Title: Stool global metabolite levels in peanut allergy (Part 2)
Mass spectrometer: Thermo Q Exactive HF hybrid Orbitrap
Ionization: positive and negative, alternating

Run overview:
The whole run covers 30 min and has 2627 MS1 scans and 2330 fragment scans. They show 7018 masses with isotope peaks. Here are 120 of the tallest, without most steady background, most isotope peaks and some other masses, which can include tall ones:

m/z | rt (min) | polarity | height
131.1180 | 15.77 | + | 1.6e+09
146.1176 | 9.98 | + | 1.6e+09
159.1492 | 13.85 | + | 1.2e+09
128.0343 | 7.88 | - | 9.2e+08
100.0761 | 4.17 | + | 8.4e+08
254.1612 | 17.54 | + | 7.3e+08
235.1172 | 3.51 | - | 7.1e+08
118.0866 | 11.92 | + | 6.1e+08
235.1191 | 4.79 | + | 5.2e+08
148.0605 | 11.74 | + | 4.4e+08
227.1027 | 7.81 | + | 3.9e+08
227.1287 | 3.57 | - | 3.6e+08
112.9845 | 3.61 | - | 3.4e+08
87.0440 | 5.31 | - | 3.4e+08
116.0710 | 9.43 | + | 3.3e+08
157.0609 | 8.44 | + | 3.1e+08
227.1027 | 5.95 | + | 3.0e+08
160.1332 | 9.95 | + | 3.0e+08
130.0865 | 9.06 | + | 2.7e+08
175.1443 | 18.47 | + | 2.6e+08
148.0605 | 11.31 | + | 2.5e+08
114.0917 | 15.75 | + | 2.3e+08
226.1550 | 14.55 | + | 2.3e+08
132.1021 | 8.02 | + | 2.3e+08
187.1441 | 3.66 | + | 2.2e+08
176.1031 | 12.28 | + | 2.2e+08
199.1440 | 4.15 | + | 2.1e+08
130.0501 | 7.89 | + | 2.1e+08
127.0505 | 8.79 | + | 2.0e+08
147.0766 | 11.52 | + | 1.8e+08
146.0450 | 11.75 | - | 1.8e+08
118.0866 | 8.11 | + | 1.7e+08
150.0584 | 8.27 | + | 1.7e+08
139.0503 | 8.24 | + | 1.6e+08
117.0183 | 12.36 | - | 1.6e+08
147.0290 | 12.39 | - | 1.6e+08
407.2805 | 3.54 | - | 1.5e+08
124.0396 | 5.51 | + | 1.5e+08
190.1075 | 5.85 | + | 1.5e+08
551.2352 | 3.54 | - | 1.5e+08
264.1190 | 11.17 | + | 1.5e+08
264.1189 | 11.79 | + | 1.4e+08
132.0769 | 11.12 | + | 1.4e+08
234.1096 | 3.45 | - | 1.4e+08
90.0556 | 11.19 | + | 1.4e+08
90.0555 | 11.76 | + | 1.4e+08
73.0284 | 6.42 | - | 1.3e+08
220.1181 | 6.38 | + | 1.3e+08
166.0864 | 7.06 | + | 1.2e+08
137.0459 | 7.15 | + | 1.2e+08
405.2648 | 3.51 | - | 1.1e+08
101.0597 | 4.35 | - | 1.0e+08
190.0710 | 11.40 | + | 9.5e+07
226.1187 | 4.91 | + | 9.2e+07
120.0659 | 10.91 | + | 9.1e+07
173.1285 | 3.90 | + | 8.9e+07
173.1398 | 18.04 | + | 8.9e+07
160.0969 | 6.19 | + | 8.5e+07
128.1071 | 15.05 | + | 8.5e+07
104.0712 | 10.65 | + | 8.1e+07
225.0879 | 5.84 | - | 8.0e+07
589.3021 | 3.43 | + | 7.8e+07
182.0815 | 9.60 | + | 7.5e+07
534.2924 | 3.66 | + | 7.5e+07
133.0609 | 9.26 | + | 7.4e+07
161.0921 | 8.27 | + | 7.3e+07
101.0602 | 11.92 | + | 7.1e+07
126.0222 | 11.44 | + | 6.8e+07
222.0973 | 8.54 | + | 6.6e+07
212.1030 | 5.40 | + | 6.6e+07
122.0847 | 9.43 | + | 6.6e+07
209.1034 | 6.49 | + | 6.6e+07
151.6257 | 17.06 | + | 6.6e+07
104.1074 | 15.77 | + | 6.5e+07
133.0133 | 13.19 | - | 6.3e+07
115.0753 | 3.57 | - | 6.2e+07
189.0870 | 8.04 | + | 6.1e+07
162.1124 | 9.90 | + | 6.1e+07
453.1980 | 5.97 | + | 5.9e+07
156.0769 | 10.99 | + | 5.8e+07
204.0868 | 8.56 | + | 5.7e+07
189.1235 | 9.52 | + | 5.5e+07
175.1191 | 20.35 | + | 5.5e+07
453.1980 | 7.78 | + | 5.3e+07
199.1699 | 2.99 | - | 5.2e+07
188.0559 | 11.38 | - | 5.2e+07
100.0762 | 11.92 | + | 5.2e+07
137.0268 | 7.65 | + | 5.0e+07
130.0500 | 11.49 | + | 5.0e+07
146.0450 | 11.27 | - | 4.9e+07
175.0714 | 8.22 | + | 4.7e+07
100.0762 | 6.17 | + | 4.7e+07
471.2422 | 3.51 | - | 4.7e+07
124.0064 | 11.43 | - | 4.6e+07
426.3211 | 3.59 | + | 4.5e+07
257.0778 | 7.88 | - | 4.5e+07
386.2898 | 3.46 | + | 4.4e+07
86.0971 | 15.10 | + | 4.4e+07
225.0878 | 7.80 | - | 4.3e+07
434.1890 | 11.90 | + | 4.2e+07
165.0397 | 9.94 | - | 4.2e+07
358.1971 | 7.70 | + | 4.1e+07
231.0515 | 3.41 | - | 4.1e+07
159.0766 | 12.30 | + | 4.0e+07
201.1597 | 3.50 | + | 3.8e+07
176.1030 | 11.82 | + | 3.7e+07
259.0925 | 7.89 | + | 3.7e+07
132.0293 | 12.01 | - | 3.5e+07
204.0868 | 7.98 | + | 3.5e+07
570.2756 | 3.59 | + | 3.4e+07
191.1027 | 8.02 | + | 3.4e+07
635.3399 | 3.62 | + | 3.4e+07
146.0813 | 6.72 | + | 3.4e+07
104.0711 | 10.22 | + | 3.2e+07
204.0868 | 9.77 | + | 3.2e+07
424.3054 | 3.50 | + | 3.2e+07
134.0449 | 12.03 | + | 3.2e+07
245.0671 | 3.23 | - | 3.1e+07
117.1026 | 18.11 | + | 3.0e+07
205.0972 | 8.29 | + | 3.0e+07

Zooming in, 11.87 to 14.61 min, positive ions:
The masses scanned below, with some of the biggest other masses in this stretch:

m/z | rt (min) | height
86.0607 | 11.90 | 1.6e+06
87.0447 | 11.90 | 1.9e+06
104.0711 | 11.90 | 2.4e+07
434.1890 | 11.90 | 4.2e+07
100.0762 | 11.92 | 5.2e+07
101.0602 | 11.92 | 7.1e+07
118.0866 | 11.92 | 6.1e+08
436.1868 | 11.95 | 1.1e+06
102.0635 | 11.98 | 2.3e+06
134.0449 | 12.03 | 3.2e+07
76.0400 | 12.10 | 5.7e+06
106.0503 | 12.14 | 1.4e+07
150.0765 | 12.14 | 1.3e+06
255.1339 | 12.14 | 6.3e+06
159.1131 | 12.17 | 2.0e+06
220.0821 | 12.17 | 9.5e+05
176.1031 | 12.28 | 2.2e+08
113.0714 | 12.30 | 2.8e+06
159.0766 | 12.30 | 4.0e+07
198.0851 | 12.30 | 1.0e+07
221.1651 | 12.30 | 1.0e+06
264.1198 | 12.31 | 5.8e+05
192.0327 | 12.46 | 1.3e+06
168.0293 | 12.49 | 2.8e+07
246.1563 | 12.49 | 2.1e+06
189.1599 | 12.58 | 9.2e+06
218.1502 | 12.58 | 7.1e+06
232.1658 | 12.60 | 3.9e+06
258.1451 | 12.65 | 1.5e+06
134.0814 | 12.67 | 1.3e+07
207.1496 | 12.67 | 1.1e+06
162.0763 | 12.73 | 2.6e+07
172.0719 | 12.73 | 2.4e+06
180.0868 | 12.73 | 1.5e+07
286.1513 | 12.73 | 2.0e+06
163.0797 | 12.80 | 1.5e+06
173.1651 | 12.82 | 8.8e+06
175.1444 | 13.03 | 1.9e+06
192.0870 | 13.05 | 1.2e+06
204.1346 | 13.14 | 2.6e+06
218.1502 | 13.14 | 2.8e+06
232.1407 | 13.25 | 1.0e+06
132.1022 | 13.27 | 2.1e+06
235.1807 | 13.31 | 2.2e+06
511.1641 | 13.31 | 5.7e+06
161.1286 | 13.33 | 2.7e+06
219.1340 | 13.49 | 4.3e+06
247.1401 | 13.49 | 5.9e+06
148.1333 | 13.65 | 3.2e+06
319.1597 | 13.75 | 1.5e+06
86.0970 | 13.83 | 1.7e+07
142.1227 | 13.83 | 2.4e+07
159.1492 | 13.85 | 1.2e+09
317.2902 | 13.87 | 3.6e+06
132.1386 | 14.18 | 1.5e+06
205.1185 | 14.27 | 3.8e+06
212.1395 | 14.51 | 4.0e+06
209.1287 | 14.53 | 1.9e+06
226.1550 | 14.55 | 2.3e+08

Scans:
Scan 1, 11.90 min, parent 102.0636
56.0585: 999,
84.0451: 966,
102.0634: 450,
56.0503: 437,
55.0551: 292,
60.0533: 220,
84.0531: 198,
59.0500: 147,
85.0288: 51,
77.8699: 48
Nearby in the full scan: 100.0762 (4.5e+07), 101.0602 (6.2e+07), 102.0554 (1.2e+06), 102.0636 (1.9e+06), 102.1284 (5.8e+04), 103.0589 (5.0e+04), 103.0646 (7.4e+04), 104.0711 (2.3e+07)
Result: Best ion formula, uncertain: C5H9O2+. The selected precursor is its M+1 isotope peak.

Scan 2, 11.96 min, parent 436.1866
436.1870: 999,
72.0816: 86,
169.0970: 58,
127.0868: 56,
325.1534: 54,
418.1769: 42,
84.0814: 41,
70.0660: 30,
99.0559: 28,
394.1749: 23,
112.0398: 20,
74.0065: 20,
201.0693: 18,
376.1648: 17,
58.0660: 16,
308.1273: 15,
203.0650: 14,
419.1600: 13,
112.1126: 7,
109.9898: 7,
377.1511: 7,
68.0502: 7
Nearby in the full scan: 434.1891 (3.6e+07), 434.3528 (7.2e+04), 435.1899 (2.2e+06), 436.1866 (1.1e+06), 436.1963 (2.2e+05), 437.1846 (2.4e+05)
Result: Best ion formula, uncertain: C17H32N5O4S2+. The selected precursor is its M+2 isotope peak. Estimated probability 0.64.

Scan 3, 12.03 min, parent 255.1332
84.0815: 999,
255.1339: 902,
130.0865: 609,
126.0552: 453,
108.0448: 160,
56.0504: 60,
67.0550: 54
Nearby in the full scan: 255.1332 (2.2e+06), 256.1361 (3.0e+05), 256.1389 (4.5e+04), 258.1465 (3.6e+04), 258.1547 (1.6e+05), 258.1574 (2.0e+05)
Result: C12H19N2O4+; most likely C12H18N2O4 as [M+H]+. No structure assigned. Estimated probability 0.73. Class: Carboxylic acids and derivatives.
Peaks:
- 255.1339 C12H19N2O4+ precursor
- 130.0865 C6H12NO2+
- 126.0552 C6H8NO2+
- 108.0448 C6H6NO+
- 84.0815 C5H10N+
- 67.0550 C5H7+
- 56.0504 C3H6N+
Structure candidates, most likely first:
- NC(CCCC[n+]1cc(O)cc(CO)c1)C(=O)O as [M]+ (12%)
- Pyridosine, Cc1cc(=O)c(O)cn1CCCCC(N)C(=O)O as [M+H]+ (10%)
- Cc1c(O)c(=O)ccn1CCCCC(N)C(=O)O as [M+H]+ (4%)
- other (74%)

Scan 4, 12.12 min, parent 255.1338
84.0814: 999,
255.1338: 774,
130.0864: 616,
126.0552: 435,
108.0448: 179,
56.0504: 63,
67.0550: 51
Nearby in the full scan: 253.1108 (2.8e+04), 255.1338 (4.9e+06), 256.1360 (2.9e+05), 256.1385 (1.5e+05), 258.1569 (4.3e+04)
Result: Ion formula C12H19N2O4+; adduct and structure open. Estimated probability 1.00. Class: Carboxylic acids and derivatives.
Peaks:
- 255.1338 C12H19N2O4+ precursor
- 130.0864 C6H12NO2+
- 126.0552 C6H8NO2+
- 108.0448 C6H6NO+
- 84.0814 C5H10N+
- 67.0550 C5H7+
- 56.0504 C3H6N+

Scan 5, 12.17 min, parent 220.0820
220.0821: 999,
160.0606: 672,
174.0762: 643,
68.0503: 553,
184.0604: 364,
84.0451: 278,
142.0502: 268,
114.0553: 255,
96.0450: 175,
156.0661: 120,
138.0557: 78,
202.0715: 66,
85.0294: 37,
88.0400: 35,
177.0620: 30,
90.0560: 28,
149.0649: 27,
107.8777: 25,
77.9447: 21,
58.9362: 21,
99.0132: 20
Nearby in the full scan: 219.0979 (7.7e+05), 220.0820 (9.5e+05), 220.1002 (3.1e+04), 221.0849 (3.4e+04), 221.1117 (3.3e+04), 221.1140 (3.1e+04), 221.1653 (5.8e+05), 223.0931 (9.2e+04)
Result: C8H14NO6+; most likely C8H13NO6 as [M+H]+. No structure assigned. Estimated probability 0.92. Class: Carboxylic acids and derivatives.
Peaks:
- 220.0821 C8H14NO6+ precursor
- 202.0715 C8H12NO5+ (H2O lost)
- 184.0604 C8H10NO4+ (2 H2O lost)
- 174.0762 C7H12NO4+ (CH2O2 lost)
- 160.0606 C6H10NO4+ (C2H4O2 lost)
- 156.0661 C7H10NO3+ (CH2O2 + H2O lost)
- 142.0502 C6H8NO3+ (C2H6O3 lost)
- 138.0557 C7H8NO2+
- 114.0553 C5H8NO2+
- 96.0450 C5H6NO+
- 90.0560 C3H8NO2+
- 88.0400 C3H6NO2+
- 85.0294 C4H5O2+
- 84.0451 C4H6NO+
- 68.0503 C4H6N+
Structure candidates for C8H13NO6 [M+H]+, most likely first:
- 2-(2-carboxyethylamino)pentanedioic acid, O=C(O)CCNC(CCC(=O)O)C(=O)O (18%)
- 2-(1-carboxyethylamino)pentanedioic acid, CC(NC(CCC(=O)O)C(=O)O)C(=O)O (7%)
- CC(=O)NC1C(=O)OC(CO)C(O)C1O (3%)
- other (72%)

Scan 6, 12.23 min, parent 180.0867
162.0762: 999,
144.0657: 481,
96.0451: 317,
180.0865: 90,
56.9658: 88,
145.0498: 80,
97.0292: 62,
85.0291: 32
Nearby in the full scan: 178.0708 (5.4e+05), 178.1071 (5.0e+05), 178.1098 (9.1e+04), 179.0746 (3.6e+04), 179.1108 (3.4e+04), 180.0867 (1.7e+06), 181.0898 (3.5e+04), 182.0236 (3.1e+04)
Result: [M+H]+ of C6H13NO5; probably Glucosamine, NC1C(O)OC(CO)C(O)C1O or a near isomer. Estimated probability 0.70. Class: Organooxygen compounds.
Peaks:
- 180.0865 C6H14NO5+ precursor
- 162.0762 C6H12NO4+ (H2O lost)
- 145.0498 C6H9O4+ (H2O + NH3 lost)
- 144.0657 C6H10NO3+ (2 H2O lost)
- 97.0292 C5H5O2+
- 96.0451 C5H6NO+
Structure candidates for C6H13NO5 [M+H]+, most likely first:
- Glucosamine, NC1C(O)OC(CO)C(O)C1O (46%)
- 3-amino-3-deoxy-glucopyranose, NC1C(O)C(O)OC(CO)C1O (17%)
- 2-amino-3,4,5,6-tetrahydroxyhexanal, NC(C=O)C(O)C(O)C(O)CO (7%)
- 1-amino-3,4,5,6-tetrahydroxyhexan-2-one, NCC(=O)C(O)C(O)C(O)CO (6%)
- other (24%)

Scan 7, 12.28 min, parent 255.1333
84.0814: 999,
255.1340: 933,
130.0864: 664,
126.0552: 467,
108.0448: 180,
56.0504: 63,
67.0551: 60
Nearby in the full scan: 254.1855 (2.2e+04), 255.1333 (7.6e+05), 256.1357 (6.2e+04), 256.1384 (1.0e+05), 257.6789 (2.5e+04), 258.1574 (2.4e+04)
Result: C12H19N2O4+; most likely C12H18N2O4 as [M+H]+. No structure assigned. Estimated probability 0.73. Class: Carboxylic acids and derivatives.
Peaks:
- 255.1340 C12H19N2O4+ precursor
- 130.0864 C6H12NO2+
- 126.0552 C6H8NO2+
- 108.0448 C6H6NO+
- 84.0814 C5H10N+
- 67.0551 C5H7+
- 56.0504 C3H6N+
Structure candidates, most likely first:
- NC(CCCC[n+]1cc(O)cc(CO)c1)C(=O)O as [M]+ (12%)
- Pyridosine, Cc1cc(=O)c(O)cn1CCCCC(N)C(=O)O as [M+H]+ (10%)
- Cc1c(O)c(=O)ccn1CCCCC(N)C(=O)O as [M+H]+ (4%)
- other (74%)

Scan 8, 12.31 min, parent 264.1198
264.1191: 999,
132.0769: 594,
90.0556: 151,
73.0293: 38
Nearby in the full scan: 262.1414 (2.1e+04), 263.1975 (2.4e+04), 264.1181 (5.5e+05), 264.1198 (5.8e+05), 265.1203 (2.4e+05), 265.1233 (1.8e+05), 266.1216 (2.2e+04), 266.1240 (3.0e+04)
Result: Precursor loses C5H8O4 to 132.0769. By mass alone: 90.0556 C3H8NO2+, 73.0293 C3H5O2+. No formula scored well. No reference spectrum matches.

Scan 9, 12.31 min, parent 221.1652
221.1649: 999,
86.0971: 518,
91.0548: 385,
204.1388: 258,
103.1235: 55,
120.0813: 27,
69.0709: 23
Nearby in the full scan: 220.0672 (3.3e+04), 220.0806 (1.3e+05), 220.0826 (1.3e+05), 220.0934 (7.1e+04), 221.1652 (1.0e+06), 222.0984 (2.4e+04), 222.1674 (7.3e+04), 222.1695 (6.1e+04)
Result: C13H21N2O+; most likely C13H20N2O as [M+H]+. No structure assigned. Estimated probability 0.98. Class: Benzene and substituted derivatives.
Peaks:
- 221.1649 C13H21N2O+ precursor
- 204.1388 C13H18NO+ (NH3 lost)
- 120.0813 C8H10N+
- 103.1235 C5H15N2+
- 91.0548 C7H7+
- 86.0971 C5H12N+
- 69.0709 C5H9+
Structure candidates for C13H20N2O [M+H]+, most likely first:
- N-(5-aminopentyl)-2-phenylacetamide, NCCCCCNC(=O)Cc1ccccc1 (in silico) (23%)
- other (77%)

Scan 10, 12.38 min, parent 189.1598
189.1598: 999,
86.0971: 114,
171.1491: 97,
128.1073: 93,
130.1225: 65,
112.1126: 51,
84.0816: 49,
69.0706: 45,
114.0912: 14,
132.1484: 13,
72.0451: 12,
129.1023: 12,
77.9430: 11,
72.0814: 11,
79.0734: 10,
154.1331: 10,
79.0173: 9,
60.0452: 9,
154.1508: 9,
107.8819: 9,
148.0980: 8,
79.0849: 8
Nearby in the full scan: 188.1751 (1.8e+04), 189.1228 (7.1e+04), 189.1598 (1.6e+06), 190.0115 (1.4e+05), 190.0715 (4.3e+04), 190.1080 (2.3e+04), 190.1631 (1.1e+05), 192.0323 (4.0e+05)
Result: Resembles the [M+H]+ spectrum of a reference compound (CC(=O)NCCCCCNC(C)CO, m/z 203.1754); the precursor differs by -CH2. Likely C9H20N2O2, observed as [M+H]+. Reads as one CH2 fewer (demethylated form or lower homolog). Treat the relationship as a lead only.
Peaks:
- 189.1598 C9H21N2O2+ precursor
- 171.1491 C9H19N2O+ (H2O lost)
- 130.1225 C7H16NO+ (C2H5NO lost)
- 128.1073 C7H14NO+ (C2H7NO lost)
- 114.0912 C6H12NO+ (C3H9NO lost)
- 112.1126 C7H14N+ (C2H7NO2 lost)
- 86.0971 C5H12N+
- 84.0816 C5H10N+
- 72.0814 C4H10N+
- 72.0451 C3H6NO+
- 69.0706 C5H9+
- 60.0452 C2H6NO+

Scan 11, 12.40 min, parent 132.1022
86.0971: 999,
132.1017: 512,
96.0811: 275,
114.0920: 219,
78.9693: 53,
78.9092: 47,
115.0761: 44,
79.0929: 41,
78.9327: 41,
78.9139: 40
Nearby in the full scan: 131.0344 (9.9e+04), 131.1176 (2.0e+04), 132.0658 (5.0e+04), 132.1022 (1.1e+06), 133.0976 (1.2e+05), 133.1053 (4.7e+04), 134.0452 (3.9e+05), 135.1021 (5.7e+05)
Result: C6H14NO2+; most likely C6H13NO2 as [M+H]+. No structure assigned. Estimated probability 0.70.
Peaks:
- 132.1017 C6H14NO2+ precursor
- 115.0761 C6H11O2+ (NH3 lost)
- 114.0920 C6H12NO+ (H2O lost)
- 96.0811 C6H10N+ (2 H2O lost)
- 86.0971 C5H12N+ (CH2O2 lost)

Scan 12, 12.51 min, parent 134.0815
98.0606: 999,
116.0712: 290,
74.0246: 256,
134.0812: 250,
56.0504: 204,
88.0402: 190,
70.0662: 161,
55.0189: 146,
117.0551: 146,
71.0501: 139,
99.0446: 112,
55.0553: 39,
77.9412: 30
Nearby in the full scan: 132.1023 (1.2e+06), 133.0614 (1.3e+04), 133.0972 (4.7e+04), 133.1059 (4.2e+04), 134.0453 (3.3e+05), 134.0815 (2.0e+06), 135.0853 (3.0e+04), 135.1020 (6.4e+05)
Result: C5H12NO3+; most likely C5H11NO3 as [M+H]+. No structure assigned. Estimated probability 0.98. Class: Carboxylic acids and derivatives.
Peaks:
- 134.0812 C5H12NO3+ precursor
- 117.0551 C5H9O3+ (NH3 lost)
- 116.0712 C5H10NO2+ (H2O lost)
- 99.0446 C5H7O2+ (H2O + NH3 lost)
- 98.0606 C5H8NO+ (2 H2O lost)
- 88.0402 C3H6NO2+ (C2H6O lost)
- 74.0246 C2H4NO2+ (C3H8O lost)
- 71.0501 C4H7O+ (CH5NO2 lost)
- 70.0662 C4H8N+ (CH2O2 + H2O lost)
- 56.0504 C3H6N+ (C2H6O3 lost)
- 55.0189 C3H3O+
Structure candidates for C5H11NO3 [M+H]+, most likely first:
- 5-amino-4-hydroxypentanoic acid, NCC(O)CCC(=O)O (9%)
- 4-amino-5-hydroxypentanoic acid, NC(CO)CCC(=O)O (5%)
- other (86%)

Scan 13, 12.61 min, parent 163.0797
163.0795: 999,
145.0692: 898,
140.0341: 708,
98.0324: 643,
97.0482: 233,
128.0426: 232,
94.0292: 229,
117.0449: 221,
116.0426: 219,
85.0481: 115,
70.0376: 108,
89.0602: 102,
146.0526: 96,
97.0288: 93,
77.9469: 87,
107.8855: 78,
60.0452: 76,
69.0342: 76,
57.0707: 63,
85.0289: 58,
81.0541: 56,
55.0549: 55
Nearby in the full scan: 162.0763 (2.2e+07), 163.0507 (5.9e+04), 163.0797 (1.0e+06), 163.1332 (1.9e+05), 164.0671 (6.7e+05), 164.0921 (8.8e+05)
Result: Ion formula C6H12NO4+; adduct and structure open. The selected precursor is its M+1 isotope peak.

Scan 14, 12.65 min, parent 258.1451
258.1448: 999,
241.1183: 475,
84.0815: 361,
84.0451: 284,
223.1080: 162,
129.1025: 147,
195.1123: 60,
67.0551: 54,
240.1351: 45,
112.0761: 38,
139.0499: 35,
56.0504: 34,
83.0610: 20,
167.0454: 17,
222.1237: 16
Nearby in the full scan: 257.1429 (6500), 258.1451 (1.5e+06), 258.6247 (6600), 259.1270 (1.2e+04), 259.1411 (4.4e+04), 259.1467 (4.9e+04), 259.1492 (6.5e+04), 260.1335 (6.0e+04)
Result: C11H20N3O4+; most likely C11H19N3O4 as [M+H]+. No structure assigned. Estimated probability 0.71. Class: Carboxylic acids and derivatives.
Peaks:
- 258.1448 C11H20N3O4+ precursor
- 241.1183 C11H17N2O4+ (NH3 lost)
- 240.1351 C11H18N3O3+ (H2O lost)
- 223.1080 C11H15N2O3+ (H2O + NH3 lost)
- 195.1123 C10H15N2O2+ (CH5NO2 lost)
- 139.0499 C6H7N2O2+
- 129.1025 C6H13N2O+
- 112.0761 C6H10NO+
- 84.0815 C5H10N+
- 84.0451 C4H6NO+
- 83.0610 C4H7N2+
- 67.0551 C5H7+
- 56.0504 C3H6N+

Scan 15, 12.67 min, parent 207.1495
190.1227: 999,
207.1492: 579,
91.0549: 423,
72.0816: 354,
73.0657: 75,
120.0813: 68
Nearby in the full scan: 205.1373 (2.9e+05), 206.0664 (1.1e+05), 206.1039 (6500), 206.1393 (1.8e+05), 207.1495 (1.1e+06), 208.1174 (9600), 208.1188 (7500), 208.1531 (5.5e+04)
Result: C12H19N2O+; most likely C12H18N2O as [M+H]+. No structure assigned. Estimated probability 0.98. Class: Benzene and substituted derivatives.
Peaks:
- 207.1492 C12H19N2O+ precursor
- 190.1227 C12H16NO+ (NH3 lost)
- 120.0813 C8H10N+ (C4H9NO lost)
- 91.0549 C7H7+
- 73.0657 C4H9O+
- 72.0816 C4H10N+
Structure candidates for C12H18N2O [M+H]+, most likely first:
- N-(4-aminobutyl)-2-phenylacetamide, NCCCCNC(=O)Cc1ccccc1 (in silico) (22%)
- other (78%)

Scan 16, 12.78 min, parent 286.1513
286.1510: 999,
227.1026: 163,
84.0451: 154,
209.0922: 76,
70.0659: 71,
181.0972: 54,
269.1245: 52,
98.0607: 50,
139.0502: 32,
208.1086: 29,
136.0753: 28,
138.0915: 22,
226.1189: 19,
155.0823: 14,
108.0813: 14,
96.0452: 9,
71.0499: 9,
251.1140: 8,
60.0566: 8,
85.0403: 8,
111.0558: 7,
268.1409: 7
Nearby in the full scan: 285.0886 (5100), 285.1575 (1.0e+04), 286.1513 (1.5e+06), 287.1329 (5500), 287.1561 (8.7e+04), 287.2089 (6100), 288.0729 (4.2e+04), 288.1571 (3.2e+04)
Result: C11H20N5O4+; most likely C11H19N5O4 as [M+H]+. No structure assigned. Estimated probability 0.98. Class: Carboxylic acids and derivatives.
Peaks:
- 286.1510 C11H20N5O4+ precursor
- 269.1245 C11H17N4O4+ (NH3 lost)
- 268.1409 C11H18N5O3+ (H2O lost)
- 251.1140 C11H15N4O3+ (H2O + NH3 lost)
- 227.1026 C10H15N2O4+ (CH5N3 lost)
- 226.1189 C10H16N3O3+ (CH4N2O lost)
- 209.0922 C10H13N2O3+ (CH7N3O lost)
- 208.1086 C10H14N3O2+ (CH6N2O2 lost)
- 181.0972 C9H13N2O2+
- 155.0823 C7H11N2O2+
- 139.0502 C6H7N2O2+
- 138.0915 C8H12NO+
- 136.0753 C8H10NO+
- 111.0558 C5H7N2O+
- 108.0813 C7H10N+
- 98.0607 C5H8NO+
- 96.0452 C5H6NO+
- 85.0403 C3H5N2O+
- 84.0451 C4H6NO+
- 71.0499 C4H7O+
- 70.0659 C4H8N+
Structure candidates for C11H19N5O4 [M+H]+, most likely first:
- cyclo(L-arginyl-glutamyl), N=C(N)NCCCC1NC(=O)C(CCC(=O)O)NC1=O (48%)
- other (52%)

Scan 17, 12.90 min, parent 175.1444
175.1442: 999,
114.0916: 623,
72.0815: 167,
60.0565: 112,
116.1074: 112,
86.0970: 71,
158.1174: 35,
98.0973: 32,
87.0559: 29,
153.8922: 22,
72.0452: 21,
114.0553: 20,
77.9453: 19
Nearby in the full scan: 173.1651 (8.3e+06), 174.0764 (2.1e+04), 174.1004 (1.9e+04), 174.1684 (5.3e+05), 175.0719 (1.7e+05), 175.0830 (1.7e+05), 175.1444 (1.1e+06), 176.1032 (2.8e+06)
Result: C8H19N2O2+; most likely C8H18N2O2 as [M+H]+. No structure assigned. Estimated probability 0.96.
Peaks:
- 175.1442 C8H19N2O2+ precursor
- 158.1174 C8H16NO2+ (NH3 lost)
- 116.1074 C6H14NO+ (C2H5NO lost)
- 114.0916 C6H12NO+ (C2H7NO lost)
- 98.0973 C6H12N+ (C2H7NO2 lost)
- 87.0559 C3H7N2O+ (C5H12O lost)
- 86.0970 C5H12N+ (C3H7NO2 lost)
- 72.0815 C4H10N+
Structure candidates for C8H18N2O2 [M+H]+, most likely first:
- CC(=O)NCCCCNCCO (in silico) (22%)
- other (78%)

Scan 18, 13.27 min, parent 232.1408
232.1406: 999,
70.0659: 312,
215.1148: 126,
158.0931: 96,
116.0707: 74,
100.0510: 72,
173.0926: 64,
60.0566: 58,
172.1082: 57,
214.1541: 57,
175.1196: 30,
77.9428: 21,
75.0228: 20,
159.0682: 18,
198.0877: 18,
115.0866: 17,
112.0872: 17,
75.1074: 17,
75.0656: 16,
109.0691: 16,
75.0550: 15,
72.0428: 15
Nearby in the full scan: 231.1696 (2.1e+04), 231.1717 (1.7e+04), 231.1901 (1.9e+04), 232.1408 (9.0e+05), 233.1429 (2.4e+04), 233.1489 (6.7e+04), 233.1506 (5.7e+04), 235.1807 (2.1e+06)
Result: Tentatively Gly-Arg, N=C(N)NCCCC(NC(=O)CN)C(=O)O or a related isomer (C8H17N5O3, [M+H]+). Estimated probability 0.62. Class: Carboxylic acids and derivatives.
Peaks:
- 232.1406 C8H18N5O3+ precursor
- 215.1148 C8H15N4O3+ (NH3 lost)
- 175.1196 C6H15N4O2+ (C2H3NO lost)
- 173.0926 C7H13N2O3+ (CH5N3 lost)
- 172.1082 C7H14N3O2+ (CH4N2O lost)
- 158.0931 C6H12N3O2+ (C2H6N2O lost)
- 116.0707 C5H10NO2+
- 115.0866 C5H11N2O+
- 112.0872 C5H10N3+
- 100.0510 C3H6N3O+
- 75.0550 C2H7N2O+
- 70.0659 C4H8N+

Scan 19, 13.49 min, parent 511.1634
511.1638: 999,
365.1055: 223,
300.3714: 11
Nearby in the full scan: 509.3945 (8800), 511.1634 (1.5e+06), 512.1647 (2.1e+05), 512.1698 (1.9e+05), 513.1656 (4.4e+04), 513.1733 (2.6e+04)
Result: Ion formula C18H32NaO15+; adduct and structure open. Estimated probability 0.94. Class: Organooxygen compounds.
Peaks:
- 511.1638 C18H32NaO15+ precursor
- 365.1055 C12H22NaO11+

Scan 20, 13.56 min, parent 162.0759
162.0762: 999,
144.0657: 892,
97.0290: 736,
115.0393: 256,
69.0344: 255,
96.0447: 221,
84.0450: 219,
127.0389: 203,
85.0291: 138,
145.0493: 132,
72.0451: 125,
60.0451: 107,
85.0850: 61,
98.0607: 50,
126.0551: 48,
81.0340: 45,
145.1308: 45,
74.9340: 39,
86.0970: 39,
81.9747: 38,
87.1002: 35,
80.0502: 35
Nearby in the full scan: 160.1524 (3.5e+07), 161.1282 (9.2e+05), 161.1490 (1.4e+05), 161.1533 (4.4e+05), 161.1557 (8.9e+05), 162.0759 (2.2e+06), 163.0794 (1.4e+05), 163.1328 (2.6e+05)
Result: This mass peaks at the same time as that of scan 6, and the two masses fit one molecule, C6H13NO5, as [M+H]+ there and [M+H-H2O]+ here. That would make the ion C6H12NO4+.
Peaks:
- 162.0762 C6H12NO4+ precursor
- 145.0493 C6H9O4+ (NH3 lost)
- 144.0657 C6H10NO3+ (H2O lost)
- 127.0389 C6H7O3+ (H2O + NH3 lost)
- 126.0551 C6H8NO2+ (2 H2O lost)
- 115.0393 C5H7O3+ (CH5NO lost)
- 98.0607 C5H8NO+ (CH2O2 + H2O lost)
- 97.0290 C5H5O2+
- 96.0447 C5H6NO+
- 85.0291 C4H5O2+ (C2H7NO2 lost)
- 84.0450 C4H6NO+ (C2H6O3 lost)
- 81.0340 C5H5O+
- 72.0451 C3H6NO+ (C3H6O3 lost)
- 69.0344 C4H5O+ (C2H7NO3 lost)
- 60.0451 C2H6NO+

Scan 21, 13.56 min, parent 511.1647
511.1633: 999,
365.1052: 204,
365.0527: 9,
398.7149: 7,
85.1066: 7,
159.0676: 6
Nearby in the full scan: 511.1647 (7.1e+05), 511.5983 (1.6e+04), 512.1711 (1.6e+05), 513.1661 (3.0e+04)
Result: Best ion formula, uncertain: C18H32NaO15+. Estimated probability 0.50. Class: Organooxygen compounds.
Peaks:
- 511.1633 C18H32NaO15+ precursor
- 365.1052 C12H22NaO11+

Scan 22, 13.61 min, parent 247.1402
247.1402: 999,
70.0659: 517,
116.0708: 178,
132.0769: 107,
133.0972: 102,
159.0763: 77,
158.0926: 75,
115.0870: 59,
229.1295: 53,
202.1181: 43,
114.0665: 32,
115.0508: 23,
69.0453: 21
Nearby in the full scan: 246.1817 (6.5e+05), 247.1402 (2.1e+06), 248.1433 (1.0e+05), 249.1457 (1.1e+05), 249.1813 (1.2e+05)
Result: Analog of Targinine (CN=C(N)NCCCC(N)C(=O)O); mass difference +58.0055, +C2H2O2. Formula C9H18N4O4, [M+H]+. The formula is firmer than the structure.
Peaks:
- 247.1402 C9H19N4O4+ precursor
- 229.1295 C9H17N4O3+ (H2O lost)
- 202.1181 C8H16N3O3+ (CH3NO lost)
- 158.0926 C6H12N3O2+ (C3H7NO2 lost)
- 133.0972 C5H13N2O2+
- 132.0769 C4H10N3O2+
- 116.0708 C5H10NO2+
- 115.0870 C5H11N2O+
- 115.0508 C4H7N2O2+
- 70.0659 C4H8N+

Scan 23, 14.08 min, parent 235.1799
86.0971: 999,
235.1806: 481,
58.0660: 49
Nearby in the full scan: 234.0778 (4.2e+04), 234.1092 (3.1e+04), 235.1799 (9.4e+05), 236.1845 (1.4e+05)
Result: C14H23N2O+; most likely C14H22N2O as [M+H]+. No structure assigned. Estimated probability 0.99.
Peaks:
- 235.1806 C14H23N2O+ precursor
- 86.0971 C5H12N+
- 58.0660 C3H8N+

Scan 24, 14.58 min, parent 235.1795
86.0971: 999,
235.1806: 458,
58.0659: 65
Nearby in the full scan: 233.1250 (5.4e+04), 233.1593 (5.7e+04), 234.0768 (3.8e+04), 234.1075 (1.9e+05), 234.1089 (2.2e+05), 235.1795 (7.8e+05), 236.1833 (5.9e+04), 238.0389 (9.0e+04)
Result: C14H23N2O+; most likely C14H22N2O as [M+H]+. No structure assigned. Estimated probability 0.72.
Peaks:
- 235.1806 C14H23N2O+ precursor
- 86.0971 C5H12N+
- 58.0659 C3H8N+

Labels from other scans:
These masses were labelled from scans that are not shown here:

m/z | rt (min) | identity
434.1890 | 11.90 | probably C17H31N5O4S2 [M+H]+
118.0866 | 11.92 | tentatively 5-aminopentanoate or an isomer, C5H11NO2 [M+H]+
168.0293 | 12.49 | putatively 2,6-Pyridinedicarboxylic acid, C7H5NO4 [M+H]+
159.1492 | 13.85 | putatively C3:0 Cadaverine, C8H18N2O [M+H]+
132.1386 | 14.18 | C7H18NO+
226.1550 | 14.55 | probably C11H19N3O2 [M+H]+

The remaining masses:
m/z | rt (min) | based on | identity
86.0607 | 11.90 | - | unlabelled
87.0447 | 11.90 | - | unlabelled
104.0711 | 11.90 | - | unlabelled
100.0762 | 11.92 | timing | probably [M+H-H2O]+ of the molecule that gives 118.0866 (tentatively 5-aminopentanoate or an isomer)
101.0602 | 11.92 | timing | probably [M+H-NH3]+ of the molecule that gives 118.0866 (tentatively 5-aminopentanoate or an isomer)
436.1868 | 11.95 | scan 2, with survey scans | probably an isotope peak of 434.1890
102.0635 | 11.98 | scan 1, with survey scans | probably an isotope peak of 101.0602
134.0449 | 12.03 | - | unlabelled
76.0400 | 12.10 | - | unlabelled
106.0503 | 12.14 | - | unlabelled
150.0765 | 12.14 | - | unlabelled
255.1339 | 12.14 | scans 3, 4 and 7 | probably C12H18N2O4 [M+H]+
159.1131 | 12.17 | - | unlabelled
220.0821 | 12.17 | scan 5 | probably C8H13NO6 [M+H]+
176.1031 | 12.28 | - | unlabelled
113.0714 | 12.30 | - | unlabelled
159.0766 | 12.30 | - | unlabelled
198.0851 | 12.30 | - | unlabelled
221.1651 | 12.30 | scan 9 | probably C13H20N2O [M+H]+
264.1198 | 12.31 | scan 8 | unlabelled
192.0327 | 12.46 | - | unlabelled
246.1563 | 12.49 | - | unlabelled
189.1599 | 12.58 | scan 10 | probably C9H20N2O2 [M+H]+
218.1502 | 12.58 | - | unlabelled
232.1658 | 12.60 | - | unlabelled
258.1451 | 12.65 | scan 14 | probably C11H19N3O4 [M+H]+
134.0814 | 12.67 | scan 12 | probably C5H11NO3 [M+H]+
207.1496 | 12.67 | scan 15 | probably C12H18N2O [M+H]+
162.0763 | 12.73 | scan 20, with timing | probably [M+H-H2O]+ of the molecule that gives 180.0868 (likely Glucosamine or an isomer)
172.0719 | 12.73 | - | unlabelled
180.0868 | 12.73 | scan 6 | likely Glucosamine or an isomer, C6H13NO5 [M+H]+
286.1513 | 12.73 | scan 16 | probably C11H19N5O4 [M+H]+
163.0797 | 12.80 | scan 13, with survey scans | probably an isotope peak of 162.0763
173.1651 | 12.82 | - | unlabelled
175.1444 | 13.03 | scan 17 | probably C8H18N2O2 [M+H]+
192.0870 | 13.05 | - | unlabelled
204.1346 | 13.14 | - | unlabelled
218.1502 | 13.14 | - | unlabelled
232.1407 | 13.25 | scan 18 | tentatively Gly-Arg or an isomer, C8H17N5O3 [M+H]+
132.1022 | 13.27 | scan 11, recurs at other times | probably C6H13NO2 [M+H]+ (perhaps background, or a peak's tail)
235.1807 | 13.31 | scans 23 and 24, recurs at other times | probably C14H22N2O [M+H]+ (perhaps background, or a peak's tail)
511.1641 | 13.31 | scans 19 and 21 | C18H32NaO15+
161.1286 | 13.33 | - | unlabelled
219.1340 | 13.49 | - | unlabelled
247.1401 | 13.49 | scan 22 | probably C9H18N4O4 [M+H]+
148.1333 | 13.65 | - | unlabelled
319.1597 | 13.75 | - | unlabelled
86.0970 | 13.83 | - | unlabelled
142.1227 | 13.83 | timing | probably [M+H-NH3]+ of the molecule that gives 159.1492 (putatively C3:0 Cadaverine)
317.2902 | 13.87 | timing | probably [2M+H]+ of the molecule that gives 159.1492 (putatively C3:0 Cadaverine)
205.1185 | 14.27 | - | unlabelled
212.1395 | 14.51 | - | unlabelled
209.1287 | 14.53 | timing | probably [M+H-NH3]+ of the molecule that gives 226.1550 (C11H19N3O2)

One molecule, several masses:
- At 11.92 min, 3 masses probably come from one molecule, tentatively 5-aminopentanoate or an isomer (C5H11NO2): 118.0866 [M+H]+, 100.0762 [M+H-H2O]+ and 101.0602 [M+H-NH3]+.
- At 12.73 min, 2 masses probably come from one molecule, likely Glucosamine or an isomer (C6H13NO5): 180.0868 [M+H]+ and 162.0763 [M+H-H2O]+.
- At 13.85 min, 3 masses probably come from one molecule, putatively C3:0 Cadaverine (C8H18N2O): 159.1492 [M+H]+, 317.2902 [2M+H]+ and 142.1227 [M+H-NH3]+.
- At 14.55 min, 2 masses probably come from one molecule, C11H19N3O2: 226.1550 [M+H]+ and 209.1287 [M+H-NH3]+.